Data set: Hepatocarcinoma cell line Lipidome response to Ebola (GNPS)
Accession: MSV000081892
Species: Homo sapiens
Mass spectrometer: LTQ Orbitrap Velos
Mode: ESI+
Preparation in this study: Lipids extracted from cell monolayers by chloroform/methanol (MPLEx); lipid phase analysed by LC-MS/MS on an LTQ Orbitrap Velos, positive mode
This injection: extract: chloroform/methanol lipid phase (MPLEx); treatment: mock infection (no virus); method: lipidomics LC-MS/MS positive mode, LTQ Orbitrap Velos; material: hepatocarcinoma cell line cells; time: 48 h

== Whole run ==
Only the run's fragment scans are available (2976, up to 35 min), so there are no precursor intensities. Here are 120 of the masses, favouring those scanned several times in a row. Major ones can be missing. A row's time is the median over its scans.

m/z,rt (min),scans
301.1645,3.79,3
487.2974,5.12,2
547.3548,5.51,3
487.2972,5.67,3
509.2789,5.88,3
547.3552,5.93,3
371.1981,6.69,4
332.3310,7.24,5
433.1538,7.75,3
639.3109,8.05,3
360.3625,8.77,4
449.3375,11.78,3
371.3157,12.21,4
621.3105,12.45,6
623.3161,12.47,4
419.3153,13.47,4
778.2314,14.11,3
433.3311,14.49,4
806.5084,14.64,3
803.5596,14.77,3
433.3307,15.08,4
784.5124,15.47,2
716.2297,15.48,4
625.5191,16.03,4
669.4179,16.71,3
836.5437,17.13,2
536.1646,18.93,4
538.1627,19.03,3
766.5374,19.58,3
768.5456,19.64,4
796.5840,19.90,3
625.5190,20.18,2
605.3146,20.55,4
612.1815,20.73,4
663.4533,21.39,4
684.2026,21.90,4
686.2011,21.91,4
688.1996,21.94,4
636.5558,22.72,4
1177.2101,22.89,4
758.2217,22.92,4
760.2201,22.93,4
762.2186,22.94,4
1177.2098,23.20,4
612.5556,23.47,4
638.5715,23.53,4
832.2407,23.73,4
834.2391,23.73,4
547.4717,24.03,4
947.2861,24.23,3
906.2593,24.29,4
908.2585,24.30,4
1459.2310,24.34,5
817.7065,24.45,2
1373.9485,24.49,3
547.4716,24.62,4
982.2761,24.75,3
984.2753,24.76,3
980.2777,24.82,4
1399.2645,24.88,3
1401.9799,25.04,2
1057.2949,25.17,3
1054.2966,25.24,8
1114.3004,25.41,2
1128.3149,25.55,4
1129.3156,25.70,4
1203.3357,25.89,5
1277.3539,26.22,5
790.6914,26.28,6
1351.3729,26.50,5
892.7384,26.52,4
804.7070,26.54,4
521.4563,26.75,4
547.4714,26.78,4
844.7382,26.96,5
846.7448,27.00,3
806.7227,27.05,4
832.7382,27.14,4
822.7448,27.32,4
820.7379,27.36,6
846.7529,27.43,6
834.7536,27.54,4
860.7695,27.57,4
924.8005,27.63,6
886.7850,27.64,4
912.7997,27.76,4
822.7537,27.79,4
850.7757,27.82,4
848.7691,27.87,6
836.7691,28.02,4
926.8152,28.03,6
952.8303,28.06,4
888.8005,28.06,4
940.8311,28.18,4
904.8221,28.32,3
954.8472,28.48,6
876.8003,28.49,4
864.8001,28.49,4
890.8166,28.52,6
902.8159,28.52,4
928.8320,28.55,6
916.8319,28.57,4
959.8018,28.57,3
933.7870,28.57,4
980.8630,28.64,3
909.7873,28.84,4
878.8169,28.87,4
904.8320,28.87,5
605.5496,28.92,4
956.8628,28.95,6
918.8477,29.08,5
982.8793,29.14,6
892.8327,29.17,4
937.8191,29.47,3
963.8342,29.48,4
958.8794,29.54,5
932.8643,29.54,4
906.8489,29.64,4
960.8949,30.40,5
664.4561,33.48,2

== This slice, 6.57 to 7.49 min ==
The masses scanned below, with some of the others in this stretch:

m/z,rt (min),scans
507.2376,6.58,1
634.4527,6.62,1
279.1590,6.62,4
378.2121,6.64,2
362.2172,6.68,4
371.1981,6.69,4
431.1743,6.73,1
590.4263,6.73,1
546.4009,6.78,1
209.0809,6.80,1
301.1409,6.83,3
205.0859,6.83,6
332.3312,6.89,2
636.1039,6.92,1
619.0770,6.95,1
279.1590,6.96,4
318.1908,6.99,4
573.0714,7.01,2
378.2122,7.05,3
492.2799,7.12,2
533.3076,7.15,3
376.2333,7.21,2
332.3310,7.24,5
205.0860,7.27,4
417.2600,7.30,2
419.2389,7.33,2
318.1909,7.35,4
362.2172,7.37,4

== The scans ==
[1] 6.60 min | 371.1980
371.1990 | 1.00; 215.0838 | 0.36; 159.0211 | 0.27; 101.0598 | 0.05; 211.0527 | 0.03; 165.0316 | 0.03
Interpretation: Likely metal adduct ion.

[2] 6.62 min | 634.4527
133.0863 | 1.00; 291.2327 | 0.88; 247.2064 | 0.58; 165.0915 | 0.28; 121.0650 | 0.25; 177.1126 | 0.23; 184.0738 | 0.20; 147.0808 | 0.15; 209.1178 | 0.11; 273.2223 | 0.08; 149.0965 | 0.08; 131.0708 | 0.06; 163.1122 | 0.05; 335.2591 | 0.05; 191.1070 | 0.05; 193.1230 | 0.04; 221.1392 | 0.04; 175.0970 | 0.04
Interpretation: [M+NH4]+ of C33H60O10; best candidate, uncertain: Nonoxynol-9, CCCCCCCCCc1ccc(OCCOCCOCCOCCOCCOCCOCCOCCOCCO)cc1. Likely class: Phenol ethers.
Chance of each structure for C33H60O10 [M+NH4]+: Nonoxynol-9, CCCCCCCCCc1ccc(OCCOCCOCCOCCOCCOCCOCCOCCOCCO)cc1: 0.52 | CCC(C)CCC(CC)c1ccc(OCCOCCOCCOCCOCCOCCOCCOCCOCCO)cc1: 0.07 | CCC(C)CC(C)(CC)c1ccc(OCCOCCOCCOCCOCCOCCOCCOCCOCCO)cc1: 0.06 | CCCCCCC(C)(C)c1ccc(OCCOCCOCCOCCOCCOCCOCCOCCOCCO)cc1: 0.05 | other: 0.30
Peaks: m/z 121.0650 C8H9O+ | m/z 131.0708 C6H11O3+ | m/z 133.0863 C6H13O3+ | m/z 147.0808 C10H11O+ | m/z 149.0965 C10H13O+ | m/z 163.1122 C11H15O+ | m/z 165.0915 C10H13O2+ | m/z 177.1126 C8H17O4+ | m/z 191.1070 C12H15O2+ | m/z 209.1178 C12H17O3+ | m/z 247.2064 C17H27O+ | m/z 273.2223 C19H29O+ | m/z 291.2327 C19H31O2+ | m/z 335.2591 C21H35O3+

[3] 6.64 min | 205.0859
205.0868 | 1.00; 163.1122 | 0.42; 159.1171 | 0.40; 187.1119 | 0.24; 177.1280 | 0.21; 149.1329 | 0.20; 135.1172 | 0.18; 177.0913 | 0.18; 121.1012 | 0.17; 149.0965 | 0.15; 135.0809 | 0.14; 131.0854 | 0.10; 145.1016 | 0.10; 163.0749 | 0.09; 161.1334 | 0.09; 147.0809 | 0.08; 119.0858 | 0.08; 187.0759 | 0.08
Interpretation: Tentative composition C12H13O3+. A better scan would help confirm this.

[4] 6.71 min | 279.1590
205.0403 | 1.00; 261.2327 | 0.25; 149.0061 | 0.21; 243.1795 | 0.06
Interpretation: The ion is C16H23O4+. A better scan would help confirm this. Some main peaks are unassigned, so the spectrum may be mixed.

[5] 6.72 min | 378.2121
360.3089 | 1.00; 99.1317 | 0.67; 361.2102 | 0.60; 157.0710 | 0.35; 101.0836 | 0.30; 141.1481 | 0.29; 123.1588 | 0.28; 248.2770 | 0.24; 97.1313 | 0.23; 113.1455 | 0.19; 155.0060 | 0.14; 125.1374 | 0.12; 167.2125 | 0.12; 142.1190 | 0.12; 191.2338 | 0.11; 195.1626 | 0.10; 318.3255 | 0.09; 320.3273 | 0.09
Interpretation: Tentative composition C17H32NO8+. A better scan would help confirm this. Some main peaks are unassigned, so the spectrum may be mixed.

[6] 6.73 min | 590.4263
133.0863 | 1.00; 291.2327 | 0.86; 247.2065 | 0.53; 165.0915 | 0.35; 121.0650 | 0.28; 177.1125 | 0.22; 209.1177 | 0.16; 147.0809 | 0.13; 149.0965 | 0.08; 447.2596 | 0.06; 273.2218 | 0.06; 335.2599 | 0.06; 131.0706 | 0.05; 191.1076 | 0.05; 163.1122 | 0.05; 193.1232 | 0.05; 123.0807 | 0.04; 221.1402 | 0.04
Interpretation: Tentatively CCCCCCCCCc1ccc(OCCOCCOCCOCCOCCOCCOCCOCCO)cc1 or a related isomer (C31H56O9, [M+NH4]+).
Chance of each structure for C31H56O9 [M+NH4]+: CCCCCCCCCc1ccc(OCCOCCOCCOCCOCCOCCOCCOCCO)cc1: 0.40 | CCCCCCC(C)(C)c1ccc(OCCOCCOCCOCCOCCOCCOCCOCCO)cc1: 0.08 | CCCCC(CCCC)c1ccc(OCCOCCOCCOCCOCCOCCOCCOCCO)cc1: 0.04 | CCC(C)CCC(CC)c1ccc(OCCOCCOCCOCCOCCOCCOCCOCCO)cc1: 0.04 | other: 0.44
Peaks: m/z 121.0650 C8H9O+ | m/z 131.0706 C6H11O3+ | m/z 147.0809 C10H11O+ | m/z 149.0965 C10H13O+ | m/z 163.1122 C11H15O+ | m/z 165.0915 C10H13O2+ | m/z 191.1076 C12H15O2+ | m/z 193.1232 C12H17O2+ | m/z 209.1177 C12H17O3+ | m/z 247.2065 C17H27O+ | m/z 273.2218 C19H29O+ | m/z 291.2327 C19H31O2+ | m/z 447.2596 C22H39O9+ loss of C9H21N

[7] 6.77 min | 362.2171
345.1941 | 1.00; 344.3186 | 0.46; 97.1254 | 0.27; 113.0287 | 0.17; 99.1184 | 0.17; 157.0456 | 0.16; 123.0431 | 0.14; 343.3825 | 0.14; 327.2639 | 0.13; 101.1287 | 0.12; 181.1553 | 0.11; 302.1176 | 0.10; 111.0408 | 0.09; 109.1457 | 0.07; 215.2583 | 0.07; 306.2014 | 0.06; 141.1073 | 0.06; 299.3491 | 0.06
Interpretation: The ion is C17H32NO7+. A better scan would help confirm this. Some main peaks are unassigned, so the spectrum may be mixed.

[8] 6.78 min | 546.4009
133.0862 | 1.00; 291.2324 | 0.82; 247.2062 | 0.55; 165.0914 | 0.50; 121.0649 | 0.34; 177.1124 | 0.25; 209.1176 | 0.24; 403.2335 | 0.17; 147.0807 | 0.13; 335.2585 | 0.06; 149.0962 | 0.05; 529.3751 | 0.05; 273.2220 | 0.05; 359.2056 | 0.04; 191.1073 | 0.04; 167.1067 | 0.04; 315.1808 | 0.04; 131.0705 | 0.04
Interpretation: Tentatively CCCCCCCCCc1ccc(OCCOCCOCCOCCOCCOCCOCCO)cc1 or a related isomer (C29H52O8, [M+NH4]+).
Chance of each structure for C29H52O8 [M+NH4]+: CCCCCCCCCc1ccc(OCCOCCOCCOCCOCCOCCOCCO)cc1: 0.21 | CCCCCCC(C)(C)c1ccc(OCCOCCOCCOCCOCCOCCOCCO)cc1: 0.17 | other: 0.62
Peaks: m/z 121.0649 C8H9O+ | m/z 147.0807 C10H11O+ | m/z 149.0962 C10H13O+ | m/z 165.0914 C10H13O2+ | m/z 191.1073 C12H15O2+ | m/z 209.1176 C12H17O3+ | m/z 247.2062 C17H27O+ | m/z 273.2220 C19H29O+ | m/z 291.2324 C19H31O2+ | m/z 359.2056 C18H31O7+ loss of C11H25NO | m/z 403.2335 C20H35O8+ loss of C9H21N | m/z 529.3751 C29H53O8+ loss of NH3

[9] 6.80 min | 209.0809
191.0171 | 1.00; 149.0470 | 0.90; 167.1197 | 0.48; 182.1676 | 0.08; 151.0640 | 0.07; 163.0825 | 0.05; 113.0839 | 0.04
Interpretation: Tentative composition C11H13O4+. A better scan would help confirm this. Some main peaks are unassigned, so the spectrum may be mixed.

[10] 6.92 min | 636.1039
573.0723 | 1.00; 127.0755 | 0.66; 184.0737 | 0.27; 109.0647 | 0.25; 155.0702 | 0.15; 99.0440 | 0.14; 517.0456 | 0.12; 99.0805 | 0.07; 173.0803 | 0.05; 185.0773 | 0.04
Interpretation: Small ions: 155.0702 C8H11O3+, 127.0755 C7H11O2+, 109.0647 C7H9O+, 99.0805 C6H11O+, 99.0440 C5H7O2+.

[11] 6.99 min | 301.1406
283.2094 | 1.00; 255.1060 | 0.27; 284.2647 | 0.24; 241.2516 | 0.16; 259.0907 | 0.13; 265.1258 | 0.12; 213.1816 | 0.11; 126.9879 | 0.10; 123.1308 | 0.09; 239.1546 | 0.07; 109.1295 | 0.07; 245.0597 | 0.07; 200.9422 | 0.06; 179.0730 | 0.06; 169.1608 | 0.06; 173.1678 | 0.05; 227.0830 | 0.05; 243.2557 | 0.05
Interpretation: Tentative composition C16H22NaO4+. Some main peaks are unassigned, so the spectrum may be mixed.

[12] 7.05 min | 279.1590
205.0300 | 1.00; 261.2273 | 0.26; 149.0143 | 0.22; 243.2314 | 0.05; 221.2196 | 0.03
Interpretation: The ion is C16H23O4+. A better scan would help confirm this. Some main peaks are unassigned, so the spectrum may be mixed.

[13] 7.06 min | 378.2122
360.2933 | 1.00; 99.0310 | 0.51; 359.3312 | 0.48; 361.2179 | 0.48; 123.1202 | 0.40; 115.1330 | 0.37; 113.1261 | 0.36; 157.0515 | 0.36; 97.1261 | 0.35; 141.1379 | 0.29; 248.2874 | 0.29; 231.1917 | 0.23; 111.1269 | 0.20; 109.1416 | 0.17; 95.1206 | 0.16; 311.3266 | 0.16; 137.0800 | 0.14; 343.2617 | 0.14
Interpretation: Tentative composition C17H32NO8+. A better scan would help confirm this. Some main peaks are unassigned, so the spectrum may be mixed.

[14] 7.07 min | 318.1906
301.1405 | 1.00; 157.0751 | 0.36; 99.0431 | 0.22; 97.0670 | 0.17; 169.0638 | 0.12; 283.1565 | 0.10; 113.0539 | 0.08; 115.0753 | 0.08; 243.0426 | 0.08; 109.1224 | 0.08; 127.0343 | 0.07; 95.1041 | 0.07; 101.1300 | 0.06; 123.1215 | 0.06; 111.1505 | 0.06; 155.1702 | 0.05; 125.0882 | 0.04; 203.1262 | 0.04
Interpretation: The ion is C15H28NO6+. A better scan would help confirm this. Some main peaks are unassigned, so the spectrum may be mixed.

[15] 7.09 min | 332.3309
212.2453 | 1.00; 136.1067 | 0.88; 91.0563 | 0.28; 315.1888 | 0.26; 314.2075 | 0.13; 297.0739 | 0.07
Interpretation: Tentative composition C23H42N+. A better scan would help confirm this. Some main peaks are unassigned, so the spectrum may be mixed.

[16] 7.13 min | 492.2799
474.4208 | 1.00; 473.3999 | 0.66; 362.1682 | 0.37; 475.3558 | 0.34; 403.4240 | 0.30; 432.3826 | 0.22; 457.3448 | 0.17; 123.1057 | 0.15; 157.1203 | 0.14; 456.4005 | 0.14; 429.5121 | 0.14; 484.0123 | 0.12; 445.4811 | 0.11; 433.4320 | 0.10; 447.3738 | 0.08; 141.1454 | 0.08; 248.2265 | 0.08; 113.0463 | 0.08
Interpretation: The ion is C23H42NO10+. A better scan would help confirm this. Some main peaks are unassigned, so the spectrum may be mixed.

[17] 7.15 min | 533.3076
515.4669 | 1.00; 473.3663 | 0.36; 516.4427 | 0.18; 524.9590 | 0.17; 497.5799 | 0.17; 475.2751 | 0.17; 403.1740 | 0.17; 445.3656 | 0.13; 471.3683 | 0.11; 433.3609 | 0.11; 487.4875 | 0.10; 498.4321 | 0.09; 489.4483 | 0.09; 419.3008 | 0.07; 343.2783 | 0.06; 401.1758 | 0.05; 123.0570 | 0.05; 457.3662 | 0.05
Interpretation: Tentative composition C28H46NaO8+. Some main peaks are unassigned, so the spectrum may be mixed.

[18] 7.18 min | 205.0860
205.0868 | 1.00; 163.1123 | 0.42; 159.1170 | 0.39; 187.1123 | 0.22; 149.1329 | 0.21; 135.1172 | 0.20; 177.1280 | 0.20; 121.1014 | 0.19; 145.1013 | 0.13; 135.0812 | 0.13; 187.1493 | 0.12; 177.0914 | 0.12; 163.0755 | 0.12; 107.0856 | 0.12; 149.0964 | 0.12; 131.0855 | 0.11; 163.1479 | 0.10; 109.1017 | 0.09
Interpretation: Tentative composition C12H13O3+. A better scan would help confirm this.

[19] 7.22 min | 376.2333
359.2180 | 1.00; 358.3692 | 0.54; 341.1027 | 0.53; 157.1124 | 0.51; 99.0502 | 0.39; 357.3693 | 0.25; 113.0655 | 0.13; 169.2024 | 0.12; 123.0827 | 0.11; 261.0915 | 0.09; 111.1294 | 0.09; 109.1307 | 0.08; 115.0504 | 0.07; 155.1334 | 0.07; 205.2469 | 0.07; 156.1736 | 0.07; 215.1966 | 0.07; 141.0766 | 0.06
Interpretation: Small ions: 115.0504 C4H7N2O2+.

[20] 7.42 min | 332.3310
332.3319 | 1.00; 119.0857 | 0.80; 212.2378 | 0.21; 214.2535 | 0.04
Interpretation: Likely dodecyl-[(4-ethylphenyl)methyl]-dimethylazanium, CCCCCCCCCCCC[N+](C)(C)Cc1ccc(CC)cc1 or a close isomer (C23H42N, [M]+).
Peaks: m/z 119.0857 C9H11+ | m/z 212.2378 C14H30N+ loss of C9H12 | m/z 214.2535 C14H32N+ loss of C9H10 | m/z 332.3319 precursor

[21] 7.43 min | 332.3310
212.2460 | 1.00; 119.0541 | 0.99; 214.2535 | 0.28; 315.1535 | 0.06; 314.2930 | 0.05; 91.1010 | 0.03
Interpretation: The ion is C23H42N+. A better scan would help confirm this. Some main peaks are unassigned, so the spectrum may be mixed.

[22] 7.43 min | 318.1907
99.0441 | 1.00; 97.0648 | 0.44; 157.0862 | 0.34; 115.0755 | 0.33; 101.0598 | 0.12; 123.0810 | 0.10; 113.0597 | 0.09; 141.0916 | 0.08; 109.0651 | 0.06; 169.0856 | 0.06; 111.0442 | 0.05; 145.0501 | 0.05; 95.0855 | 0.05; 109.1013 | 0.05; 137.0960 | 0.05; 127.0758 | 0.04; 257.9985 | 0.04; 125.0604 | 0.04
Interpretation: Ion C15H28NO6+, likely [M+NH4]+ of C15H24O6; structure open.
Chance of each structure for C15H24O6 [M+NH4]+: CC=COC1C(C2COC(C)(C)O2)OC2OC(C)(C)OC21: 0.11 | other: 0.89
Peaks: m/z 95.0855 C7H11+ | m/z 97.0648 C6H9O+ | m/z 99.0441 C5H7O2+ | m/z 101.0598 C5H9O2+ | m/z 109.0651 C7H9O+ | m/z 109.1013 C8H13+ | m/z 111.0442 C6H7O2+ | m/z 113.0597 C6H9O2+ | m/z 115.0755 C6H11O2+ | m/z 123.0810 C8H11O+ loss of C7H17NO5 | m/z 127.0758 C7H11O2+ loss of C8H17NO4 | m/z 137.0960 C9H13O+ loss of C6H15NO5 | m/z 141.0916 C8H13O2+ loss of C7H15NO4 | m/z 145.0501 C6H9O4+ loss of C9H19NO2 | m/z 157.0862 C8H13O3+ loss of C7H15NO3 | m/z 169.0856 C9H13O3+ loss of C6H15NO3

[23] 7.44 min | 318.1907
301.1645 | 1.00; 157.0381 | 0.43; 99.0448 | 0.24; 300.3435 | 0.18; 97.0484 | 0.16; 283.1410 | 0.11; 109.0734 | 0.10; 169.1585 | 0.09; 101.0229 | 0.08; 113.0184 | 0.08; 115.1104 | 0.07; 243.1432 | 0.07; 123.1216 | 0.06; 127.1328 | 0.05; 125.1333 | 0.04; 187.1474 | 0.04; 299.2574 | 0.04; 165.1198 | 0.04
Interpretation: Tentative composition C15H28NO6+.
Peaks: m/z 99.0448 C5H7O2+ | m/z 101.0229 C4H5O3+ | m/z 125.1333 C9H17+ loss of C6H11NO6 | m/z 157.0381 C6H7NO4+• | m/z 169.1585 C11H21O+ loss of C4H7NO5 | m/z 301.1645 C15H25O6+ loss of NH3

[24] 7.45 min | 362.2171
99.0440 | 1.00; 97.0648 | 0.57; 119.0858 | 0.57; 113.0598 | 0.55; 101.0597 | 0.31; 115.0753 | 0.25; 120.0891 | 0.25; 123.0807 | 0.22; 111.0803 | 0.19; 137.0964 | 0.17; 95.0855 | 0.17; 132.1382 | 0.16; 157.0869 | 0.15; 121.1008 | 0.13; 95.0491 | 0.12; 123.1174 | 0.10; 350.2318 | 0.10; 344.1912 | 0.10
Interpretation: Tentative composition C17H32NO7+.
Peaks: m/z 95.0491 C6H7O+ | m/z 95.0855 C7H11+ | m/z 97.0648 C6H9O+ | m/z 99.0440 C5H7O2+ | m/z 101.0597 C5H9O2+ | m/z 111.0803 C7H11O+ | m/z 113.0598 C6H9O2+ | m/z 115.0753 C6H11O2+ | m/z 119.0858 C9H11+ | m/z 121.1008 C9H13+ | m/z 123.0807 C8H11O+ | m/z 123.1174 C9H15+ | m/z 137.0964 C9H13O+ | m/z 157.0869 C8H13O3+

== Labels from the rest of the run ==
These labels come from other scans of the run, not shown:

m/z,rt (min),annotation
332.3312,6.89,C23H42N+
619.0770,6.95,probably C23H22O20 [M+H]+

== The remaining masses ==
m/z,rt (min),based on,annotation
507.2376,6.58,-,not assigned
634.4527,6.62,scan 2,"tentatively Nonoxynol-9, C33H60O10 [M+NH4]+, usually a lab contaminant"
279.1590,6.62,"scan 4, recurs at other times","probably C16H23O4+ (the spectrum may be mixed) (perhaps background, or a peak's tail)"
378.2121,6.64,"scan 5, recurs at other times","tentatively C17H32NO8+ (the spectrum may be mixed) (perhaps background, or a peak's tail)"
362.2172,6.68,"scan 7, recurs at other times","probably C17H32NO7+ (the spectrum may be mixed) (perhaps background, or a peak's tail)"
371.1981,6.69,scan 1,probably a metal adduct ion
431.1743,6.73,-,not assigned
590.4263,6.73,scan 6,"tentatively CCCCCCCCCc1ccc(OCCOCCOCCOCCOCCOCCOCCOCCO)cc1 or an isomer, C31H56O9 [M+NH4]+, usually a lab contaminant"
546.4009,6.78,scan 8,"tentatively CCCCCCCCCc1ccc(OCCOCCOCCOCCOCCOCCOCCO)cc1 or an isomer, C29H52O8 [M+NH4]+, usually a lab contaminant"
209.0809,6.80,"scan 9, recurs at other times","tentatively C11H13O4+ (the spectrum may be mixed) (perhaps background, or a peak's tail)"
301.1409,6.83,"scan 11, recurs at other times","tentatively C16H22NaO4+ (the spectrum may be mixed) (perhaps background, or a peak's tail)"
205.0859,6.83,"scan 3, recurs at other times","tentatively C12H13O3+ (perhaps background, or a peak's tail)"
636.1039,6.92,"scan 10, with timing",probably [M+NH4]+ of the molecule that gives 619.0770 (C23H22O20)
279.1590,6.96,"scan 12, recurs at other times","probably C16H23O4+ (the spectrum may be mixed) (perhaps background, or a peak's tail)"
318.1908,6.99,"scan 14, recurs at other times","probably C15H28NO6+ (the spectrum may be mixed) (perhaps background, or a peak's tail)"
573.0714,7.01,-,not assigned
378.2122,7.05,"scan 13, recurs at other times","tentatively C17H32NO8+ (the spectrum may be mixed) (perhaps background, or a peak's tail)"
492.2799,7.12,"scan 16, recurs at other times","probably C23H42NO10+ (the spectrum may be mixed) (perhaps background, or a peak's tail)"
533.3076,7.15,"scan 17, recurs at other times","tentatively C28H46NaO8+ (the spectrum may be mixed) (perhaps background, or a peak's tail)"
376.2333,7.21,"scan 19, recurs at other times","not assigned (perhaps background, or a peak's tail)"
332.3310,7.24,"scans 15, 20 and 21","likely dodecyl-[(4-ethylphenyl)methyl]-dimethylazanium or an isomer, C23H42N [M]+, usually a lab contaminant"
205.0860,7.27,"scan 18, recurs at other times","tentatively C12H13O3+ (perhaps background, or a peak's tail)"
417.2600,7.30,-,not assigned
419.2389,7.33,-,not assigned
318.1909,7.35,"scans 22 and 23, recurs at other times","probably C15H24O6 [M+NH4]+ (perhaps background, or a peak's tail)"
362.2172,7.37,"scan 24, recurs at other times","tentatively C17H32NO7+ (perhaps background, or a peak's tail)"

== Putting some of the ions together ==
- At 6.95 min, 2 masses probably come from one molecule, C23H22O20: 619.0770 [M+H]+ and 636.1039 [M+NH4]+.